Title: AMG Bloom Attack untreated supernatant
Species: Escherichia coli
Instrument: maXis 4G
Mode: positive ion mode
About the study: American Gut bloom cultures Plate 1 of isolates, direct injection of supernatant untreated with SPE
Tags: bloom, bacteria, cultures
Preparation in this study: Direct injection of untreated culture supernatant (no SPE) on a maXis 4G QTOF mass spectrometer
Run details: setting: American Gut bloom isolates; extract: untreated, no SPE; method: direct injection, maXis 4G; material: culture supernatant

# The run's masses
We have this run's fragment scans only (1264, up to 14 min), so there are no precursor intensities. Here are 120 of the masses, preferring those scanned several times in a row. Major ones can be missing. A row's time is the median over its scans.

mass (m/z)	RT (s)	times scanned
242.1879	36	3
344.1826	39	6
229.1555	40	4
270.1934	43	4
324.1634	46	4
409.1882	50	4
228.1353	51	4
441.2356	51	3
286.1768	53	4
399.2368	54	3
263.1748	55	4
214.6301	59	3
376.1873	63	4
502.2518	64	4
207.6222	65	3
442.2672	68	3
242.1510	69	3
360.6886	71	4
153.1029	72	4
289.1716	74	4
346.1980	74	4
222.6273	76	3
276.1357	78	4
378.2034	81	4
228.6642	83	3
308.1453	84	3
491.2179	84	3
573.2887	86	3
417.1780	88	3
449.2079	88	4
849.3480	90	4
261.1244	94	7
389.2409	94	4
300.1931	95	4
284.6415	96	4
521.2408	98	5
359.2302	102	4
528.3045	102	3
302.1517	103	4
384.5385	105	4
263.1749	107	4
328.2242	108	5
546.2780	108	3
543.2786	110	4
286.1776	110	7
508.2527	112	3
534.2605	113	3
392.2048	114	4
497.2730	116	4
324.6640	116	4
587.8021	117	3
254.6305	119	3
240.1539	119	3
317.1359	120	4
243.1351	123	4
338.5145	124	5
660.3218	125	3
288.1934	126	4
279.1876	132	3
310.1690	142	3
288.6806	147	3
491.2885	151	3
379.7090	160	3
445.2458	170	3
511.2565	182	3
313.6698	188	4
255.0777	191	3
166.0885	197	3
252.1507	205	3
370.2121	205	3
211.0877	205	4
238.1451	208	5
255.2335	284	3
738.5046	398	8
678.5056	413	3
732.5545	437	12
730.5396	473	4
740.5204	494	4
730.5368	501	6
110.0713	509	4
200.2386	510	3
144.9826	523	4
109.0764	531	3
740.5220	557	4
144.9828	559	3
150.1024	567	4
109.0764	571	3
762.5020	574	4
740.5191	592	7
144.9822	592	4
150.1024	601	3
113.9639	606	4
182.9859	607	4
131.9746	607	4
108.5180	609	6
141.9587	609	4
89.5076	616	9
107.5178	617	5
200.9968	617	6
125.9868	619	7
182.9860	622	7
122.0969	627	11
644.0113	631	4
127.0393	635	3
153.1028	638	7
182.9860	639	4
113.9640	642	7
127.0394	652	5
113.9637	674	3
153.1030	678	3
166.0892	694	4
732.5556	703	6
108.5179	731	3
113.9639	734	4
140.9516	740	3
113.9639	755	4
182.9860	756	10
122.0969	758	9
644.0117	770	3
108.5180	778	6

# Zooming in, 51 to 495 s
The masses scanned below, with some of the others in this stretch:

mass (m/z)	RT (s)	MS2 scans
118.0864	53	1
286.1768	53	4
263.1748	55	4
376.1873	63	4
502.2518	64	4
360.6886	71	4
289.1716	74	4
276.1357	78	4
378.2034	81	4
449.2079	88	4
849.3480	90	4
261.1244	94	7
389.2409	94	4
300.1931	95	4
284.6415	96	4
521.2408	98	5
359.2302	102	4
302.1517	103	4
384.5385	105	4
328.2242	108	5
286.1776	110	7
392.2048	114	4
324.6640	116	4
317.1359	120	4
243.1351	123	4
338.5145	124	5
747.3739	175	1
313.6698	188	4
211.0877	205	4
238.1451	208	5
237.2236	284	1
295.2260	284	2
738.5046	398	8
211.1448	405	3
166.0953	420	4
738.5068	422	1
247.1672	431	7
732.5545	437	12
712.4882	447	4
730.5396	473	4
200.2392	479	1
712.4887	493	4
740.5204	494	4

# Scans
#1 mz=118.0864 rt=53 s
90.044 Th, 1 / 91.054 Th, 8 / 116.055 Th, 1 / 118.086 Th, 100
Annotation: The ion is C5H12NO2+.

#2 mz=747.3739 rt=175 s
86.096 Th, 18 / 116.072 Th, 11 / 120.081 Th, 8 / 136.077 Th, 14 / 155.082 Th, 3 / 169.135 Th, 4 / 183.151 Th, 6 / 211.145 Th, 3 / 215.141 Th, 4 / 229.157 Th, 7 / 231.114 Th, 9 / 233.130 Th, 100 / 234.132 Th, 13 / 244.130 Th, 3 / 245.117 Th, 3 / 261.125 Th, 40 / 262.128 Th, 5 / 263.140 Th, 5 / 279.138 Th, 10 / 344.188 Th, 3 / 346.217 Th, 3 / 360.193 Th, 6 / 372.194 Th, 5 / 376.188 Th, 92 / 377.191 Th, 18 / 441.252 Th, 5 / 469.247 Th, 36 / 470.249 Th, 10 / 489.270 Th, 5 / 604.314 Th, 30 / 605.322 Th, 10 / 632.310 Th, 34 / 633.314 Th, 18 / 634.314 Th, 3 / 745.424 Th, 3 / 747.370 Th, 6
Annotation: C39H51N6O9+; most likely C39H50N6O9 as [M+H]+. No structure assigned. Estimated probability 0.96.
Structure candidates for C39H50N6O9 [M+H]+, most likely first:
  CC(C)CC(NC(=O)C(Cc1ccccc1)NC(=O)C1CCC(=O)N1)C(=O)N1CCCC1C(=O)NC(Cc1ccc(O)cc1)C(=O)N1CCCC1C(=O)O (in silico): 0.18
  something else: 0.82
Fragment ions:
  747.370: C39H51N6O9+ (precursor)
  633.314: C34H43N5O7+•
  632.310: C34H42N5O7+
  376.188: C19H26N3O5+
  372.194: C20H26N3O4+
  360.193: C19H26N3O4+
  279.138: C19H19O2+
  263.140: C14H19N2O3+
  261.125: C14H17N2O3+
  231.114: C13H15N2O2+
  229.157: C11H21N2O3+
  120.081: C8H10N+
  116.072: C5H10NO2+
  86.096: C5H12N+

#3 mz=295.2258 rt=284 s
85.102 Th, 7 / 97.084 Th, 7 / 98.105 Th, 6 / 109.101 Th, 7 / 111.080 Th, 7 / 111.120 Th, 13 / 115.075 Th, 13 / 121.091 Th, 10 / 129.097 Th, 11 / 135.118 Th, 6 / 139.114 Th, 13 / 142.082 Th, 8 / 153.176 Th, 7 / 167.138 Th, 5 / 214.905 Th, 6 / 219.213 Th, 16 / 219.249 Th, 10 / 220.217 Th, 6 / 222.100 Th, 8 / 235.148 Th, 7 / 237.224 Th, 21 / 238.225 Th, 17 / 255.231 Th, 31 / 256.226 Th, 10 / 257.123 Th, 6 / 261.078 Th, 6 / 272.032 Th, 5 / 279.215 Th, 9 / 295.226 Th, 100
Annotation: By mass alone: 135.118 C10H15+, 109.101 C8H13+. No confident formula. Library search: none.

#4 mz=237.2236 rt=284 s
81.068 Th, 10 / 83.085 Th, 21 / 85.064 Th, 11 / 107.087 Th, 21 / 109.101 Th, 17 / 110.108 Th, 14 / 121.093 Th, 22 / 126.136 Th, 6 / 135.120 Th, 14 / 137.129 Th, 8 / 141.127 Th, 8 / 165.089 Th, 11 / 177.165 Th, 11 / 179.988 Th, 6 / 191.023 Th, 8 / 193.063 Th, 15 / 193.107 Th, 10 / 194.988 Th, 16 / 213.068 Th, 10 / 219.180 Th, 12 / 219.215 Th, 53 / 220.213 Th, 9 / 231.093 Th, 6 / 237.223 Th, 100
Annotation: No confident formula. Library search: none.

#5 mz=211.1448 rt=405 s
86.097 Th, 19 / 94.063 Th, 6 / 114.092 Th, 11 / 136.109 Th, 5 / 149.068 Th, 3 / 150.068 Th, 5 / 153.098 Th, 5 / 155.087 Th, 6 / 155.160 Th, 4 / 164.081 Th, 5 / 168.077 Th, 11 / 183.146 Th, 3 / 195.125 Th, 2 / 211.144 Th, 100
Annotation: C11H19N2O2+; most likely C11H18N2O2 as [M+H]+. No structure assigned.

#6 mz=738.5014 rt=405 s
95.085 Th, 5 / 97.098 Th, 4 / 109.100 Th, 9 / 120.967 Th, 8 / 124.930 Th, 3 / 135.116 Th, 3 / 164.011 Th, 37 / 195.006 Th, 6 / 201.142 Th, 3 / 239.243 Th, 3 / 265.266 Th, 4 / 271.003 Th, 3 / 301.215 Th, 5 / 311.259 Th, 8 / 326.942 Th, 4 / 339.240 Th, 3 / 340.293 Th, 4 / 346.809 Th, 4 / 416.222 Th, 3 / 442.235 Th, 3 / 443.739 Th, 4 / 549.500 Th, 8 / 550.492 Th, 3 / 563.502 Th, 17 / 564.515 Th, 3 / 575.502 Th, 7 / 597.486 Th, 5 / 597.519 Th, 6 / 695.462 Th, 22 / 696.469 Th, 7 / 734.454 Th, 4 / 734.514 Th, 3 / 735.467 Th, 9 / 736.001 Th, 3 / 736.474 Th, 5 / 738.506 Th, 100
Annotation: A weak lead: PE 34:2, C39H74NO8P, [M+Na]+. This scan alone may not settle the call. Estimated probability 0.65.
Fragment ions:
  738.506: C39H74NNaO8P+ (precursor)
  695.462: C37H69NaO8P+ loss of C2H5N
  597.486: C37H66NaO4+
  416.222: C20H35NO6P+
  311.259: C19H35O3+
  95.085: C7H11+

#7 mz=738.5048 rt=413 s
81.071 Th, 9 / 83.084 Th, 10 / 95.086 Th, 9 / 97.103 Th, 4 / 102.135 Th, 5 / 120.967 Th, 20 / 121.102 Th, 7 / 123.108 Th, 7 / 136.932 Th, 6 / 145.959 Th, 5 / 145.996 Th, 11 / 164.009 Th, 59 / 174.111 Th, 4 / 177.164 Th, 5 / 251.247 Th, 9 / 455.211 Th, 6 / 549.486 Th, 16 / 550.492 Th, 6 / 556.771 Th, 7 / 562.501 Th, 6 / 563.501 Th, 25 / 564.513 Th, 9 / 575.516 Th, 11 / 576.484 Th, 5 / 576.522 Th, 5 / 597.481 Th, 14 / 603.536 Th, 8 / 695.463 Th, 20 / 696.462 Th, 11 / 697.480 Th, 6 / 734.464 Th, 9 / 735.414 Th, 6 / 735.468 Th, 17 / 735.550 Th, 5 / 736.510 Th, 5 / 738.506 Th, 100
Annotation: C39H74NNaO8P+; most likely C39H74NO8P as [M+Na]+. No structure assigned. Estimated probability 0.75. Class: Glycerophospholipids.
Fragment ions:
  738.506: C39H74NNaO8P+ (precursor)
  696.462: C36H68NNaO8P+ loss of C3H6
  695.463: C37H69NaO8P+ loss of C2H5N
  575.516: C34H72O4P+
  177.164: C13H21+
  164.009: C2H8NNaO4P+
  121.102: C9H13+
  95.086: C7H11+
  81.071: C6H9+

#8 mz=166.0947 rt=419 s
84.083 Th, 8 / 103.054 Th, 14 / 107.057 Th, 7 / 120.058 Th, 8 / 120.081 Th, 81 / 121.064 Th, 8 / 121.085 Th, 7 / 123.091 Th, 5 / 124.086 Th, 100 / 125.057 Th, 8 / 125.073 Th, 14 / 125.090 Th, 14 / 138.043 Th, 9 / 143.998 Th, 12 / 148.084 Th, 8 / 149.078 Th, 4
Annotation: By mass alone: 124.086 C6H10N3+. No confident formula. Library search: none.

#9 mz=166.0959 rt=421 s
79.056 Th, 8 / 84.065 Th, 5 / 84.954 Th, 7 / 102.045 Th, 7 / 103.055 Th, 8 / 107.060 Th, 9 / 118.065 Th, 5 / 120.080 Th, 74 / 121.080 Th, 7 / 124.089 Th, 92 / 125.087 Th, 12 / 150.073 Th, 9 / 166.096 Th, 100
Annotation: C8H12N3O+; most likely C8H11N3O as [M+H]+. No structure assigned.

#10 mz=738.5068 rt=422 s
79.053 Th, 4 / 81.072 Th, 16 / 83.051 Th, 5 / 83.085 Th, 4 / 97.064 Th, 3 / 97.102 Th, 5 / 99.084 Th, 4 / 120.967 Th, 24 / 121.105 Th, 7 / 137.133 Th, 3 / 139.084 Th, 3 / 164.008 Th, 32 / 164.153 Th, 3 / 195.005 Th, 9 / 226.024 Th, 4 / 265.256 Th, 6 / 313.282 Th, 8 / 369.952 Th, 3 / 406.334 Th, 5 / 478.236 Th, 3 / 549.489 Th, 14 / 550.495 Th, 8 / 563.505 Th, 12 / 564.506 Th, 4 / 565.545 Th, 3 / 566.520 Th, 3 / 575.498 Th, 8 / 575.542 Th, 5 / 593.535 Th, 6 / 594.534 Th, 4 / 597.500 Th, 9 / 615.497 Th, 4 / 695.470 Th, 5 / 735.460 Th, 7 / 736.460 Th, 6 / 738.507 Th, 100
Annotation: C39H74NNaO8P+; most likely C39H74NO8P as [M+Na]+. No structure assigned. Estimated probability 0.75. Class: Glycerophospholipids.
Fragment ions:
  738.507: C39H74NNaO8P+ (precursor)
  615.497: C37H68NaO5+
  226.024: C7H10NNaO4P+
  164.008: C2H8NNaO4P+
  137.133: C10H17+
  97.102: C7H13+
  97.064: C6H9O+
  83.085: C6H11+

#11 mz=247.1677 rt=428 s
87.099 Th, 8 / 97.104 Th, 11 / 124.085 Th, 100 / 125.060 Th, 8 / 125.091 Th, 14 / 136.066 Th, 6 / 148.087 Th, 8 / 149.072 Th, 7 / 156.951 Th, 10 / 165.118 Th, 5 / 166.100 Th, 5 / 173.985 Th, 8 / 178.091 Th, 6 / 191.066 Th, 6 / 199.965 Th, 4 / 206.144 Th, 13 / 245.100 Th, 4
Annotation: The ion is C12H19N6+. This scan alone may not settle the call. Some main peaks are unassigned, so the spectrum may be mixed.

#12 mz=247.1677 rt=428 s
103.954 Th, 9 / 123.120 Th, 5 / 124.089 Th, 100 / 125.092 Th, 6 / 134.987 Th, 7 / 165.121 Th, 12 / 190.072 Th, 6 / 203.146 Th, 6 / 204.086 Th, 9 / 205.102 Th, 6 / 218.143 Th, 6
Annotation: Tentative composition C12H19N6+. This scan alone may not settle the call. Some main peaks are unassigned, so the spectrum may be mixed.

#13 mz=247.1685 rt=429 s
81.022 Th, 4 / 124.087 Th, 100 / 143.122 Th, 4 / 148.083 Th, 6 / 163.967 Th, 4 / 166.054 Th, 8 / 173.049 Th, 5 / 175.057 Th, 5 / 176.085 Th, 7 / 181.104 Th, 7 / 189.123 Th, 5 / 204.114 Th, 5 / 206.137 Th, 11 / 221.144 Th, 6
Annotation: The ion is C12H19N6+. This scan alone may not settle the call. Estimated probability 0.94.
Fragment ions:
  124.087: C6H10N3+

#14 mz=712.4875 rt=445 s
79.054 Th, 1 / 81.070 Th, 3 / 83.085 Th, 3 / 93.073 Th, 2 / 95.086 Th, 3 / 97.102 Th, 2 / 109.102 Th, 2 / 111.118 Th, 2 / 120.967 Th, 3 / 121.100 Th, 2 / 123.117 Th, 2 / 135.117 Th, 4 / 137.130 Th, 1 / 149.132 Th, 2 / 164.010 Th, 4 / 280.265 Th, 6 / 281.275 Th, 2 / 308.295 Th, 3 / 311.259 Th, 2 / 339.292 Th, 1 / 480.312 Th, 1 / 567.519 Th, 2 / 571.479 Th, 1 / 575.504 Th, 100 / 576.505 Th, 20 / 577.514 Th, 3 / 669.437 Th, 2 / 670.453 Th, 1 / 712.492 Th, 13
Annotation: Formula candidates: C37H72NNaO8P+ 0.09. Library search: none.

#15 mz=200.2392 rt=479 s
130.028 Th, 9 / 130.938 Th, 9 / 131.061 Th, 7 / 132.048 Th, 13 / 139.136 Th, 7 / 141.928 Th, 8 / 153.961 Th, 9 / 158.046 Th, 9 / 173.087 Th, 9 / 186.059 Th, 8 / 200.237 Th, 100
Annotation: Tentative composition C13H30N+. This scan alone may not settle the call.

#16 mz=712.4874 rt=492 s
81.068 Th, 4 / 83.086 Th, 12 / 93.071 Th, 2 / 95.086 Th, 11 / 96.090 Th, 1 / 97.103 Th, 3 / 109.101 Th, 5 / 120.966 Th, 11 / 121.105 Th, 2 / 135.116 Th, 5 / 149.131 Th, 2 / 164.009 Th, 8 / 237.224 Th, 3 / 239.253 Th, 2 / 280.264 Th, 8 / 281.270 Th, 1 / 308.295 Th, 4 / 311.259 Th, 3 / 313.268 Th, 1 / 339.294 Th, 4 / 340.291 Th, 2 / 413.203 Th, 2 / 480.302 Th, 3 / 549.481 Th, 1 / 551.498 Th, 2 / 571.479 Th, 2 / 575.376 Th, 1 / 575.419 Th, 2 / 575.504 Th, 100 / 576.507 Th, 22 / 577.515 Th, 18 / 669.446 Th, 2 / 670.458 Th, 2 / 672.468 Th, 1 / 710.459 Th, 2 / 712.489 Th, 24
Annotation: C37H72NNaO8P+; most likely C37H72NO8P as [M+Na]+. No structure assigned. This scan alone may not settle the call. Estimated probability 0.87.
Fragment ions:
  712.489: C37H72NNaO8P+ (precursor)
  577.515: C35H70NaO4+
  575.504: C35H68NaO4+
  308.295: C20H38NO+
  280.264: C18H34NO+
  164.009: C2H8NNaO4P+
  135.116: C10H15+
  109.101: C8H13+
  95.086: C7H11+
  83.086: C6H11+

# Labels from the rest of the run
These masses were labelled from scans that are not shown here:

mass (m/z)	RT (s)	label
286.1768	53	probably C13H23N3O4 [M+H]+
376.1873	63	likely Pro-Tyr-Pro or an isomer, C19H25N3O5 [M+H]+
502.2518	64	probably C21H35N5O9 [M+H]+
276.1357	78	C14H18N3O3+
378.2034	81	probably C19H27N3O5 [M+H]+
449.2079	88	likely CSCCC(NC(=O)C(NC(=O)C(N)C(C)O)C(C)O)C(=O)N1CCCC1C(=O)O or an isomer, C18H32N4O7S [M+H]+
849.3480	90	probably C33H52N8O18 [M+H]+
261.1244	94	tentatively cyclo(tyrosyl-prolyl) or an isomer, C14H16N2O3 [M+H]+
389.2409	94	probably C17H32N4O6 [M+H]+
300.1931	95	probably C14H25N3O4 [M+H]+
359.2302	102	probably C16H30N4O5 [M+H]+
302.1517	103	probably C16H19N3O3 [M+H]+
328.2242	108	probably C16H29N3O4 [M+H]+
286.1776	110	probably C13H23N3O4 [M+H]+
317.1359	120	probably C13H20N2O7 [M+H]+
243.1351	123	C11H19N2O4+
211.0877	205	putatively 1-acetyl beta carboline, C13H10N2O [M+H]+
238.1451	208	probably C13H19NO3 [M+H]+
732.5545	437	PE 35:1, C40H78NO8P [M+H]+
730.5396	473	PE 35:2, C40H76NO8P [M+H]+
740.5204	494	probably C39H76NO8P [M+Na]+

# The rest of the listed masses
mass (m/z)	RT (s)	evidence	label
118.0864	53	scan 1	probably C5H12NO2+
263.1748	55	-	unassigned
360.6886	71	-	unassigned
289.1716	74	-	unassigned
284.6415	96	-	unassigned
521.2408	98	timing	probably [2M+H]+ of the molecule that gives 261.1244 (tentatively cyclo(tyrosyl-prolyl) or an isomer)
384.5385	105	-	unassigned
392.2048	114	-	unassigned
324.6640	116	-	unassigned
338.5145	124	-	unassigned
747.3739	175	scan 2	probably C39H50N6O9 [M+H]+
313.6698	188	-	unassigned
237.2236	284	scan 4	unassigned
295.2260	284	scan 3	unassigned
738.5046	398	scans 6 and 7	tentatively PE 34:2, C39H74NO8P [M+Na]+
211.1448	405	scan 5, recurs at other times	probably C11H18N2O2 [M+H]+ (perhaps background, or a peak's tail)
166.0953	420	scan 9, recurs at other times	probably C8H11N3O [M+H]+ (perhaps background, or a peak's tail)
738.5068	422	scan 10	probably C39H74NO8P [M+Na]+
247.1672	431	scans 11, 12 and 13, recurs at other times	probably C12H19N6+ (the spectrum may be mixed) (perhaps background, or a peak's tail)
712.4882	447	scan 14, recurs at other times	unassigned (perhaps background, or a peak's tail)
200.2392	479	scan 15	tentatively C13H30N+
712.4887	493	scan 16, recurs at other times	probably C37H72NO8P [M+Na]+ (perhaps background, or a peak's tail)

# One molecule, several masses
- At 94 s, 2 masses probably come from one molecule, tentatively cyclo(tyrosyl-prolyl) or an isomer (C14H16N2O3): 261.1244 [M+H]+ and 521.2408 [2M+H]+.